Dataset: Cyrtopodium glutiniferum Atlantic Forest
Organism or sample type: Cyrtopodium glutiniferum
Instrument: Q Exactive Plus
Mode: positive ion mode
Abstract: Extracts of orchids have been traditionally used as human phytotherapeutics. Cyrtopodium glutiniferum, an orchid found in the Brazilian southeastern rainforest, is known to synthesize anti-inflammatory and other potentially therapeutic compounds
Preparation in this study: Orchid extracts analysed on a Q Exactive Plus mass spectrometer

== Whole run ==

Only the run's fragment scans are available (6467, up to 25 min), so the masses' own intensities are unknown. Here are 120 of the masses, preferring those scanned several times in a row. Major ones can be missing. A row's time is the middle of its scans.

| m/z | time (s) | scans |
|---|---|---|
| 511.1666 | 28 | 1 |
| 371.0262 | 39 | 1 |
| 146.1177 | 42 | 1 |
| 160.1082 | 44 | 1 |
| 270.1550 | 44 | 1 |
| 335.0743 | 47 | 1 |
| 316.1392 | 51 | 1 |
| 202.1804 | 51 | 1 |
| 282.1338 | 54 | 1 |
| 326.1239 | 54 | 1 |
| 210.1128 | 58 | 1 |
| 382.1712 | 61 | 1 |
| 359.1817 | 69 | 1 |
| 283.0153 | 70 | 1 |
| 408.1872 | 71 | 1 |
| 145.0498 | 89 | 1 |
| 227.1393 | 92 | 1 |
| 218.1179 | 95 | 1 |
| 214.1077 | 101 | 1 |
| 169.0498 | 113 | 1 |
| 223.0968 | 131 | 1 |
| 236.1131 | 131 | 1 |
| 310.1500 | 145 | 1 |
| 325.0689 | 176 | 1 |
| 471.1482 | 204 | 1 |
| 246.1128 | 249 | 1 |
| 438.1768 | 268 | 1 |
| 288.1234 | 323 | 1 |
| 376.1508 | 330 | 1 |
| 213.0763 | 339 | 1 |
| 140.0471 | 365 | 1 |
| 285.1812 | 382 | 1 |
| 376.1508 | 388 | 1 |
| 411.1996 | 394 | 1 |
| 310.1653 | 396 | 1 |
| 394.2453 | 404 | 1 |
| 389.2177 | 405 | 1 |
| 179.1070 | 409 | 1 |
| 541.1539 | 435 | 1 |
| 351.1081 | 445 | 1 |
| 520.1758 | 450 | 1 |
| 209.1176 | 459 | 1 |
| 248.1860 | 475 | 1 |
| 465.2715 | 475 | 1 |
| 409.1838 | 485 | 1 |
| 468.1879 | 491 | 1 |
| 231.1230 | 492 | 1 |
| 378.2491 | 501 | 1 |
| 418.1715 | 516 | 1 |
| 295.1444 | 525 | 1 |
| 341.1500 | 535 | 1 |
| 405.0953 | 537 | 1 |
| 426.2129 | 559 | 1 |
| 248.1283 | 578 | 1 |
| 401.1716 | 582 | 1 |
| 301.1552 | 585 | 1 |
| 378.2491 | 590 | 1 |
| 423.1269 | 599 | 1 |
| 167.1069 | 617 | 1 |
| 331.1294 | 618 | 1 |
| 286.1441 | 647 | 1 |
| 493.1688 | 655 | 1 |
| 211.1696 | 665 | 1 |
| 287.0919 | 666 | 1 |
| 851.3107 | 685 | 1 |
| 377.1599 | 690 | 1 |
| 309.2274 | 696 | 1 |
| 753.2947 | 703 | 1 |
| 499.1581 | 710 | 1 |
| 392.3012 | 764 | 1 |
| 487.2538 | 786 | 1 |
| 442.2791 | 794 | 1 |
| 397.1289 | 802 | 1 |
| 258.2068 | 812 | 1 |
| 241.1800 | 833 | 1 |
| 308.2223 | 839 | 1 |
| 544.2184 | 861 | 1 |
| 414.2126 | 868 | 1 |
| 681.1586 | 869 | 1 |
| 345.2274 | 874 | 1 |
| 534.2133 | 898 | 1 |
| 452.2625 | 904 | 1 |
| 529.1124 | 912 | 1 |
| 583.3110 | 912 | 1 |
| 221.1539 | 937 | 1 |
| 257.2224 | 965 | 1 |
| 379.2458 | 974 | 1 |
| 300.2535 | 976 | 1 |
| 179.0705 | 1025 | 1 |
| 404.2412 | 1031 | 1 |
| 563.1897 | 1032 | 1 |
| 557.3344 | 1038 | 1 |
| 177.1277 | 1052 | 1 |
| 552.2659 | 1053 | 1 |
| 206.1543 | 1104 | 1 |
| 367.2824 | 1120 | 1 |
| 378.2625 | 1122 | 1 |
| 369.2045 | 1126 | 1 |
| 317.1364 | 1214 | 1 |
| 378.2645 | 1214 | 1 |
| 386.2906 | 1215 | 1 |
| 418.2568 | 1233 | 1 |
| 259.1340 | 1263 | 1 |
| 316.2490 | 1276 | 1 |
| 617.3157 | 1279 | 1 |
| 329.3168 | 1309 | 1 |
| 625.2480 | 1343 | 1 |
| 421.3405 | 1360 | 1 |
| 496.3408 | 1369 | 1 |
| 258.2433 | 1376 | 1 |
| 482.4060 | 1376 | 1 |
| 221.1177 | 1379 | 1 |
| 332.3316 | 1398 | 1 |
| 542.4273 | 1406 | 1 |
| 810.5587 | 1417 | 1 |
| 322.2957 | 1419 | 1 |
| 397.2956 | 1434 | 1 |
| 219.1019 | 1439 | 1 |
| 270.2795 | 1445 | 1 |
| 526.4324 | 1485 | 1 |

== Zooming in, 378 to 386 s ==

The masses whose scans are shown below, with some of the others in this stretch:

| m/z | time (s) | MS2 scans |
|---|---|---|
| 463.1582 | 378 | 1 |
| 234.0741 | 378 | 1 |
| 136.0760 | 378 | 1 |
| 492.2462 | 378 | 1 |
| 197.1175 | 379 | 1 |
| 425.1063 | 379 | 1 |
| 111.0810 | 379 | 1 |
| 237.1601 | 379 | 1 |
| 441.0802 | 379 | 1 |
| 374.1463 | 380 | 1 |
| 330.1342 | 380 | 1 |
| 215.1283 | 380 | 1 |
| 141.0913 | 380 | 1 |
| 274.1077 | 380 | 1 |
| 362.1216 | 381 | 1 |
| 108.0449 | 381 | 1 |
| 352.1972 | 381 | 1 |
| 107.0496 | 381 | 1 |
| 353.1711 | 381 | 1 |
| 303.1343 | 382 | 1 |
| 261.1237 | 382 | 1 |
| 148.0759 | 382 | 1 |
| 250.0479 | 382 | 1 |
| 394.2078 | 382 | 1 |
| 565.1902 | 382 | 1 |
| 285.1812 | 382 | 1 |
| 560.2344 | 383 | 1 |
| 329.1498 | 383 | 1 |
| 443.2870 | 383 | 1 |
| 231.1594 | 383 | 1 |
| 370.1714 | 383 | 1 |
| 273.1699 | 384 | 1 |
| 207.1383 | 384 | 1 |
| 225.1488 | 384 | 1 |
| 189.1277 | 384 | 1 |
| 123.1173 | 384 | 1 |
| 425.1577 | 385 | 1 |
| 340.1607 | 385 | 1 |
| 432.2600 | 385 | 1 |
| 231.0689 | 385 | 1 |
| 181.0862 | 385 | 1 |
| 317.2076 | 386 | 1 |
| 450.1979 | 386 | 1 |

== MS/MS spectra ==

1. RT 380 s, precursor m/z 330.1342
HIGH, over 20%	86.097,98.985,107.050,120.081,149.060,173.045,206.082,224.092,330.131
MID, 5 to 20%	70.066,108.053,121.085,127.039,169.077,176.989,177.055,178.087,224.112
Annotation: Best ion formula, uncertain: C18H20NO5+. The call may need more than this one scan. (p = 0.68).
Peaks:
- m/z 330.131 C18H20NO5+ precursor
- m/z 224.092 C11H14NO4+
- m/z 206.082 C11H12NO3+
- m/z 178.087 C10H12NO2+
- m/z 177.055 C10H9O3+
- m/z 173.045 C7H9O5+
- m/z 149.060 C9H9O2+
- m/z 127.039 C6H7O3+
- m/z 120.081 C8H10N+
- m/z 107.050 C7H7O+
- m/z 86.097 C5H12N+
- m/z 70.066 C4H8N+

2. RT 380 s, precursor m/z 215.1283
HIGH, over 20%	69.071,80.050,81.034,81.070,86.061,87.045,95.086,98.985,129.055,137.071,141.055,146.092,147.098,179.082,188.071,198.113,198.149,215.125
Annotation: Ion C11H19O4+, likely [M+H]+ of C11H18O4; structure open.

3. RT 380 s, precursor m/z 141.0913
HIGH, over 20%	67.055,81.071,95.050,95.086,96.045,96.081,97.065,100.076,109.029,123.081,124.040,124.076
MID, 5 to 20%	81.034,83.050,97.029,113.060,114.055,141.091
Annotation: Ion C8H13O2+, likely [M+H]+ of C8H12O2; structure open. (p = 0.82).
Peaks:
- m/z 141.091 C8H13O2+ precursor
- m/z 123.081 C8H11O+
- m/z 113.060 C6H9O2+
- m/z 97.065 C6H9O+
- m/z 97.029 C5H5O2+
- m/z 95.086 C7H11+
- m/z 95.050 C6H7O+
- m/z 83.050 C5H7O+
- m/z 81.071 C6H9+
- m/z 81.034 C5H5O+
- m/z 67.055 C5H7+

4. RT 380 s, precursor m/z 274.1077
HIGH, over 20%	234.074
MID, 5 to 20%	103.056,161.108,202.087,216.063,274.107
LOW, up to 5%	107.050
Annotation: Best ion formula, uncertain: C15H16NO4+. This ion alone may not settle the call.

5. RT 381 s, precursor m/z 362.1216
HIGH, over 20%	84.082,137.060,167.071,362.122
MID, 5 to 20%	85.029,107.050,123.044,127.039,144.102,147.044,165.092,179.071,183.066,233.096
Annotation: Best ion formula, uncertain: C13H25KNO8+. This ion alone may not settle the call. (p = 0.63).
Peaks:
- m/z 362.122 C13H25KNO8+ precursor
- m/z 183.066 C9H11O4+
- m/z 179.071 C10H11O3+
- m/z 167.071 C9H11O3+
- m/z 165.092 C10H13O2+
- m/z 147.044 C9H7O2+
- m/z 144.102 C7H14NO2+
- m/z 137.060 C8H9O2+
- m/z 127.039 C6H7O3+
- m/z 123.044 C7H7O2+
- m/z 107.050 C7H7O+
- m/z 85.029 C4H5O2+
- m/z 84.082 C5H10N+

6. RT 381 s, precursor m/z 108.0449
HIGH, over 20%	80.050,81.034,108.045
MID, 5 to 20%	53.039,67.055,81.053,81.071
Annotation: Precursor loses HCN to 81.034, CO to 80.050. Fragments with one fitting formula: 81.034 C5H5O+, 80.050 C5H6N+.

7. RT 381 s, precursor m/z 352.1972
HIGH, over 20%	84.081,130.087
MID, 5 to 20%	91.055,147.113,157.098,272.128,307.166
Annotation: Fragments with one fitting formula: 130.087 C6H12NO2+, 91.055 C7H7+, 84.081 C5H10N+. Ranked ion formulas (unconfirmed): C15H30NO8+, score 0.67.

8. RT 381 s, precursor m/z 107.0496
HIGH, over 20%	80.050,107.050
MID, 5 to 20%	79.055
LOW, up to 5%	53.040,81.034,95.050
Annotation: Ion formula C7H7O+; adduct and structure open.

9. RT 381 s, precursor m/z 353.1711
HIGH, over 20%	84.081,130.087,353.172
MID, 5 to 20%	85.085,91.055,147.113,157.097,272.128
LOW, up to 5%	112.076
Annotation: Ion C17H25N2O6+, likely [M+H]+ of C17H24N2O6; structure open. (p = 0.99). Likely class: Carboxylic acids and derivatives.
Peaks:
- m/z 353.172 C17H25N2O6+ precursor
- m/z 272.128 C16H18NO3+
- m/z 157.097 C7H13N2O2+
- m/z 147.113 C6H15N2O2+
- m/z 130.087 C6H12NO2+
- m/z 112.076 C6H10NO+
- m/z 91.055 C7H7+
- m/z 84.081 C5H10N+

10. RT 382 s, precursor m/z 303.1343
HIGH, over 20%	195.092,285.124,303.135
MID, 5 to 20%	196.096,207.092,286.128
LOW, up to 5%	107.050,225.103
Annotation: [M+H]+ of C16H18N2O4; best candidate, uncertain: Aspergillspin B, OCC(O)C(O)CC(O)c1nccc2c1[nH]c1ccccc12. (p = 0.63). Likely class: Harmala alkaloids.
Peaks:
- m/z 303.135 C16H19N2O4+ precursor
- m/z 285.124 C16H17N2O3+
- m/z 225.103 C14H13N2O+
- m/z 207.092 C14H11N2+
- m/z 195.092 C13H11N2+
- m/z 107.050 C7H7O+
Possible structures for C16H18N2O4 [M+H]+ (probability):
- Aspergillspin B, OCC(O)C(O)CC(O)c1nccc2c1[nH]c1ccccc12, p=63%
- not listed, p=37%

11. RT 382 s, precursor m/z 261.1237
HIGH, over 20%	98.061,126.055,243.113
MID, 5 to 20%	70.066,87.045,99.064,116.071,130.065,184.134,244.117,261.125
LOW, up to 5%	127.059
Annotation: Ion formula C14H17N2O3+; adduct and structure open. (p = 1.00).
Peaks:
- m/z 261.125 C14H17N2O3+ precursor
- m/z 243.113 C14H15N2O2+
- m/z 130.065 C9H8N+
- m/z 126.055 C6H8NO2+
- m/z 116.071 C5H10NO2+
- m/z 98.061 C5H8NO+
- m/z 87.045 C4H7O2+
- m/z 70.066 C4H8N+

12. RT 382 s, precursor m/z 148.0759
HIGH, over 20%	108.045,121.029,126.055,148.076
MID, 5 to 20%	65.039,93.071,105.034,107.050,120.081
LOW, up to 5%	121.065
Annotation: Ion formula C9H10NO+; adduct and structure open. Possibly formed in the source.

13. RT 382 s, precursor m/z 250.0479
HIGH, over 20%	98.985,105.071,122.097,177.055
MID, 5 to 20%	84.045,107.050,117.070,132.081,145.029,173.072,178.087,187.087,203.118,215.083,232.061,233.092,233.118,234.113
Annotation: Fragments with one fitting formula: 107.050 C7H7O+, 84.045 C4H6NO+. Ranked ion formulas (unconfirmed): C8H13NO6P+, score 0.27.

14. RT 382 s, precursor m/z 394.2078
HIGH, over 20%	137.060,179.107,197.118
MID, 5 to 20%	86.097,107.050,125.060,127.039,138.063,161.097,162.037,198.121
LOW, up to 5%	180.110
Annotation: Ion formula C17H32NO9+; adduct and structure open. (p = 0.98).
Peaks:
- m/z 197.118 C11H17O3+
- m/z 179.107 C11H15O2+
- m/z 161.097 C11H13O+
- m/z 137.060 C8H9O2+
- m/z 127.039 C6H7O3+
- m/z 125.060 C7H9O2+
- m/z 107.050 C7H7O+

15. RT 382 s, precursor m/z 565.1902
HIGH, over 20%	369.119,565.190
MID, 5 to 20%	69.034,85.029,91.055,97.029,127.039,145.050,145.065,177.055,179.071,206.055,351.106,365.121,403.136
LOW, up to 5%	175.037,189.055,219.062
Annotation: Ion C25H34NaO13+, likely [M+Na]+ of C25H34O13; structure open. This ion alone may not settle the call. (p = 0.92).
Peaks:
- m/z 565.190 C25H34NaO13+ precursor
- m/z 369.119 C17H21O9+
- m/z 351.106 C15H20NaO8+
- m/z 206.055 C9H11NaO4+•
- m/z 189.055 C11H9O3+
- m/z 179.071 C10H11O3+
- m/z 177.055 C10H9O3+
- m/z 175.037 C8H8NaO3+
- m/z 145.065 C10H9O+
- m/z 145.050 C6H9O4+
- m/z 127.039 C6H7O3+
- m/z 97.029 C5H5O2+
- m/z 91.055 C7H7+
- m/z 85.029 C4H5O2+
- m/z 69.034 C4H5O+

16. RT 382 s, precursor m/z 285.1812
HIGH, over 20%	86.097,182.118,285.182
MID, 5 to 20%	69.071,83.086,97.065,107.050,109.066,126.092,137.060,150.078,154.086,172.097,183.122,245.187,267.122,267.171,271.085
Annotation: Ion formula C14H25N2O4+; adduct and structure open. (p = 0.94).
Peaks:
- m/z 285.182 C14H25N2O4+ precursor
- m/z 182.118 C10H16NO2+
- m/z 172.097 C8H14NO3+
- m/z 154.086 C8H12NO2+
- m/z 150.078 C5H12NO4+
- m/z 137.060 C8H9O2+
- m/z 126.092 C7H12NO+
- m/z 109.066 C7H9O+
- m/z 107.050 C7H7O+
- m/z 97.065 C6H9O+
- m/z 86.097 C5H12N+
- m/z 83.086 C6H11+
- m/z 69.071 C5H9+

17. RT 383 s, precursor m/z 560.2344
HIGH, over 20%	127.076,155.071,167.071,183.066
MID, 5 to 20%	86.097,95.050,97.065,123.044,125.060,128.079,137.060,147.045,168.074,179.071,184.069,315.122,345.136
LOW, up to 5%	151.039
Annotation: Appears at about the same time as scan 15, and together they fit one molecule, C25H34O13, as [M+Na]+ there and [M+NH4]+ here. The ion is then C25H38NO13+.
Peaks:
- m/z 183.066 C9H11O4+
- m/z 179.071 C10H11O3+
- m/z 167.071 C9H11O3+
- m/z 155.071 C8H11O3+
- m/z 151.039 C8H7O3+
- m/z 147.045 C9H7O2+
- m/z 137.060 C8H9O2+
- m/z 127.076 C7H11O2+
- m/z 125.060 C7H9O2+
- m/z 123.044 C7H7O2+
- m/z 97.065 C6H9O+
- m/z 95.050 C6H7O+

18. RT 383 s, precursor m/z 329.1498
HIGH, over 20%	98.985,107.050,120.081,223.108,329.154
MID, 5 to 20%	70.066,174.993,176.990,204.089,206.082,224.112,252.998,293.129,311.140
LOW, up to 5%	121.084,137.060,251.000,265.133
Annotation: Fragments with one fitting formula: 120.081 C8H10N+, 107.050 C7H7O+, 70.066 C4H8N+.

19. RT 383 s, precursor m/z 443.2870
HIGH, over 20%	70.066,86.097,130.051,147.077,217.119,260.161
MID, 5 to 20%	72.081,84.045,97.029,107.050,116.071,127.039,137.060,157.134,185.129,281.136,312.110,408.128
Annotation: Tentatively CCC(C)C(N)C(=O)NC(C(=O)N1CCCC1C(=O)NC(CC(C)C)C(=O)O)C(C)O or a related isomer (C21H38N4O6, [M+H]+). (p = 0.51).
Peaks:
- m/z 217.119 C9H17N2O4+
- m/z 185.129 C9H17N2O2+
- m/z 157.134 C8H17N2O+
- m/z 147.077 C5H11N2O3+
- m/z 137.060 C8H9O2+
- m/z 130.051 C5H8NO3+
- m/z 127.039 C6H7O3+
- m/z 116.071 C5H10NO2+
- m/z 107.050 C7H7O+
- m/z 97.029 C5H5O2+
- m/z 86.097 C5H12N+
- m/z 84.045 C4H6NO+
- m/z 72.081 C4H10N+
- m/z 70.066 C4H8N+

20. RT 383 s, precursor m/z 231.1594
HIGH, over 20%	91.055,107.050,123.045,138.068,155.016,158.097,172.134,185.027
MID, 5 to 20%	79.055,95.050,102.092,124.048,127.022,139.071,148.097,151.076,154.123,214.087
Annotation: Ion C12H23O4+, likely [M+H]+ of C12H22O4; structure open. Much of the strong signal is not assigned to this ion.

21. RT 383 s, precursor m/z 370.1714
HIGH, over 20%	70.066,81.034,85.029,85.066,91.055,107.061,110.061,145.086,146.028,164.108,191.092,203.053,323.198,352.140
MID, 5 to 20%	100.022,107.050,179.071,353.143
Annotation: Best ion formula, uncertain: C14H28NO10+. This ion alone may not settle the call. (p = 0.50).
Peaks:
- m/z 191.092 C8H15O5+
- m/z 179.071 C10H11O3+
- m/z 164.108 C10H14NO+
- m/z 145.086 C7H13O3+
- m/z 110.061 C6H8NO+
- m/z 107.050 C7H7O+
- m/z 91.055 C7H7+
- m/z 85.066 C5H9O+
- m/z 85.029 C4H5O2+
- m/z 81.034 C5H5O+
- m/z 70.066 C4H8N+

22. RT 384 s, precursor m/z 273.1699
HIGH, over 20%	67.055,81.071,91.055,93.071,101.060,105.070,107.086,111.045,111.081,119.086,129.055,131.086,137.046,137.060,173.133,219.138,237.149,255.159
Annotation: Formula C14H24O5 ([M+H]+), rings plus double bonds: 3. No structure assigned.
Peaks:
- m/z 237.149 C14H21O3+
- m/z 219.138 C14H19O2+
- m/z 173.133 C13H17+
- m/z 137.060 C8H9O2+
- m/z 137.046 C4H9O5+
- m/z 131.086 C10H11+
- m/z 129.055 C6H9O3+
- m/z 119.086 C9H11+
- m/z 111.081 C7H11O+
- m/z 111.045 C6H7O2+
- m/z 107.086 C8H11+
- m/z 105.070 C8H9+
- m/z 101.060 C5H9O2+
- m/z 93.071 C7H9+
- m/z 91.055 C7H7+
- m/z 81.071 C6H9+
- m/z 67.055 C5H7+

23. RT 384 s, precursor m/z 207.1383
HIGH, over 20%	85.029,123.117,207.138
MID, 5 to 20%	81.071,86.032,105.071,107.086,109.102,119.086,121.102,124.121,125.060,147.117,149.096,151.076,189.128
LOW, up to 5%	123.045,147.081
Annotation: Ion formula C13H19O2+; adduct and structure open. (p = 0.99).
Peaks:
- m/z 207.138 C13H19O2+ precursor
- m/z 189.128 C13H17O+
- m/z 151.076 C9H11O2+
- m/z 149.096 C10H13O+
- m/z 147.117 C11H15+
- m/z 147.081 C10H11O+
- m/z 125.060 C7H9O2+
- m/z 123.117 C9H15+
- m/z 123.045 C7H7O2+
- m/z 121.102 C9H13+
- m/z 119.086 C9H11+
- m/z 109.102 C8H13+
- m/z 107.086 C8H11+
- m/z 105.071 C8H9+
- m/z 85.029 C4H5O2+
- m/z 81.071 C6H9+

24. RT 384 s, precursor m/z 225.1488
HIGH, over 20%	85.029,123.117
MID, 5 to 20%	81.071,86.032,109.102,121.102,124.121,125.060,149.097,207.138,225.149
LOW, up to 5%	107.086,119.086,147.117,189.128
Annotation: Ion formula C13H21O3+; adduct and structure open. (p = 1.00).
Peaks:
- m/z 225.149 C13H21O3+ precursor
- m/z 207.138 C13H19O2+
- m/z 189.128 C13H17O+
- m/z 149.097 C10H13O+
- m/z 147.117 C11H15+
- m/z 125.060 C7H9O2+
- m/z 123.117 C9H15+
- m/z 121.102 C9H13+
- m/z 119.086 C9H11+
- m/z 109.102 C8H13+
- m/z 107.086 C8H11+
- m/z 85.029 C4H5O2+
- m/z 81.071 C6H9+

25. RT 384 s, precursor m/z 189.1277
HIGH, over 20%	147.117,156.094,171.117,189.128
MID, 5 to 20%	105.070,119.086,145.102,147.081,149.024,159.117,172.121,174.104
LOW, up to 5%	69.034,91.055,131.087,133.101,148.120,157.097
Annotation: Ion formula C13H17O+; adduct and structure open. (p = 1.00).
Peaks:
- m/z 189.128 C13H17O+ precursor
- m/z 174.104 C12H14O+•
- m/z 171.117 C13H15+
- m/z 159.117 C12H15+
- m/z 156.094 C12H12+•
- m/z 147.117 C11H15+
- m/z 147.081 C10H11O+
- m/z 145.102 C11H13+
- m/z 133.101 C10H13+
- m/z 131.087 C10H11+
- m/z 119.086 C9H11+
- m/z 105.070 C8H9+
- m/z 91.055 C7H7+
- m/z 69.034 C4H5O+

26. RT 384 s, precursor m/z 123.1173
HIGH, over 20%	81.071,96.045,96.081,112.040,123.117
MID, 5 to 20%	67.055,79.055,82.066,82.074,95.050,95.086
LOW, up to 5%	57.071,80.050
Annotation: Ion formula C9H15+; adduct and structure open. Possibly formed in the source. (p = 0.97).
Peaks:
- m/z 123.117 C9H15+ precursor
- m/z 95.086 C7H11+
- m/z 81.071 C6H9+
- m/z 79.055 C6H7+
- m/z 67.055 C5H7+
- m/z 57.071 C4H9+

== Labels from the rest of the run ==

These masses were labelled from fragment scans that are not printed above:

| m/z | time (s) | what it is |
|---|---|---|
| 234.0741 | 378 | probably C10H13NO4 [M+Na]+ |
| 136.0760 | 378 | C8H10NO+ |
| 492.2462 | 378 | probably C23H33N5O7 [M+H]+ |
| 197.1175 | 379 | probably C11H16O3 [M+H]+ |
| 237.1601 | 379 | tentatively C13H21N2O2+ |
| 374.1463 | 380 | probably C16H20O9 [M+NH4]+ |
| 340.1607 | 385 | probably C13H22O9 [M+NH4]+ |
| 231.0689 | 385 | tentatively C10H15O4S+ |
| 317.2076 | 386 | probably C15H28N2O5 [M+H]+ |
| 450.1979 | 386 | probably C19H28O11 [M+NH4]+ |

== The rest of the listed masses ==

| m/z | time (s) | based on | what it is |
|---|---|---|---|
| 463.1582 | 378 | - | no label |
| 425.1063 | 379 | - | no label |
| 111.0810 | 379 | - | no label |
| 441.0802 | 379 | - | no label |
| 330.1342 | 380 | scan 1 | tentatively C18H20NO5+ |
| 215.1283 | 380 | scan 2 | probably C11H18O4 [M+H]+ |
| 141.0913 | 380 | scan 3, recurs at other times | probably C8H12O2 [M+H]+ (perhaps background, or a peak's tail) |
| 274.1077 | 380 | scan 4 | tentatively C15H16NO4+ |
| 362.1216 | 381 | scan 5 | tentatively C13H25KNO8+ |
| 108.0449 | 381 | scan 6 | no label |
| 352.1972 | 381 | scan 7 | no label |
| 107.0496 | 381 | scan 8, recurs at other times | probably C7H7O+ (perhaps background, or a peak's tail) |
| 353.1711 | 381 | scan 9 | probably C17H24N2O6 [M+H]+ |
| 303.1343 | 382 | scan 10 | tentatively Aspergillspin B, C16H18N2O4 [M+H]+ |
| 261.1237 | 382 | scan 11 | C14H17N2O3+ |
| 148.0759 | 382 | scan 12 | probably C9H10NO+ |
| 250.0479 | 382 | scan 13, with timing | probably [M+K]+ of the molecule that gives 234.0741 (C10H13NO4) |
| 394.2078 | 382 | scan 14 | C17H32NO9+ |
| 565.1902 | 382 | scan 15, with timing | probably [M+Na]+ of the molecule that gives 560.2344 (C25H34O13) |
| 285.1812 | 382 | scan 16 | C14H25N2O4+ |
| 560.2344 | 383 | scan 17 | probably C25H34O13 [M+NH4]+ |
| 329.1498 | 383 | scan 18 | no label |
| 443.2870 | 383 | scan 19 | tentatively CCC(C)C(N)C(=O)NC(C(=O)N1CCCC1C(=O)NC(CC(C)C)C(=O)O)C(C)O or an isomer, C21H38N4O6 [M+H]+ |
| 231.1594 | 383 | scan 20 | probably C12H22O4 [M+H]+ (the spectrum may be mixed) |
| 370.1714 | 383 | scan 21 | tentatively C14H28NO10+ |
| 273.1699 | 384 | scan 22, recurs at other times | probably C14H24O5 [M+H]+ (perhaps background, or a peak's tail) |
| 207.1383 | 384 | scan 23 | C13H19O2+ |
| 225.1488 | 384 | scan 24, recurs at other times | C13H21O3+ (perhaps background, or a peak's tail) |
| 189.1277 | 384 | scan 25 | C13H17O+ |
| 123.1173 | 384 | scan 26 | probably C9H15+ |
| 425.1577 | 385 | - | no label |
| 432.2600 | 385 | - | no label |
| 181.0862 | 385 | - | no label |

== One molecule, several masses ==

- At 378 s, 2 masses probably come from one molecule, C10H13NO4: 234.0741 [M+Na]+ and 250.0479 [M+K]+.
- At 383 s, 2 masses probably come from one molecule, C25H34O13: 560.2344 [M+NH4]+ and 565.1902 [M+Na]+.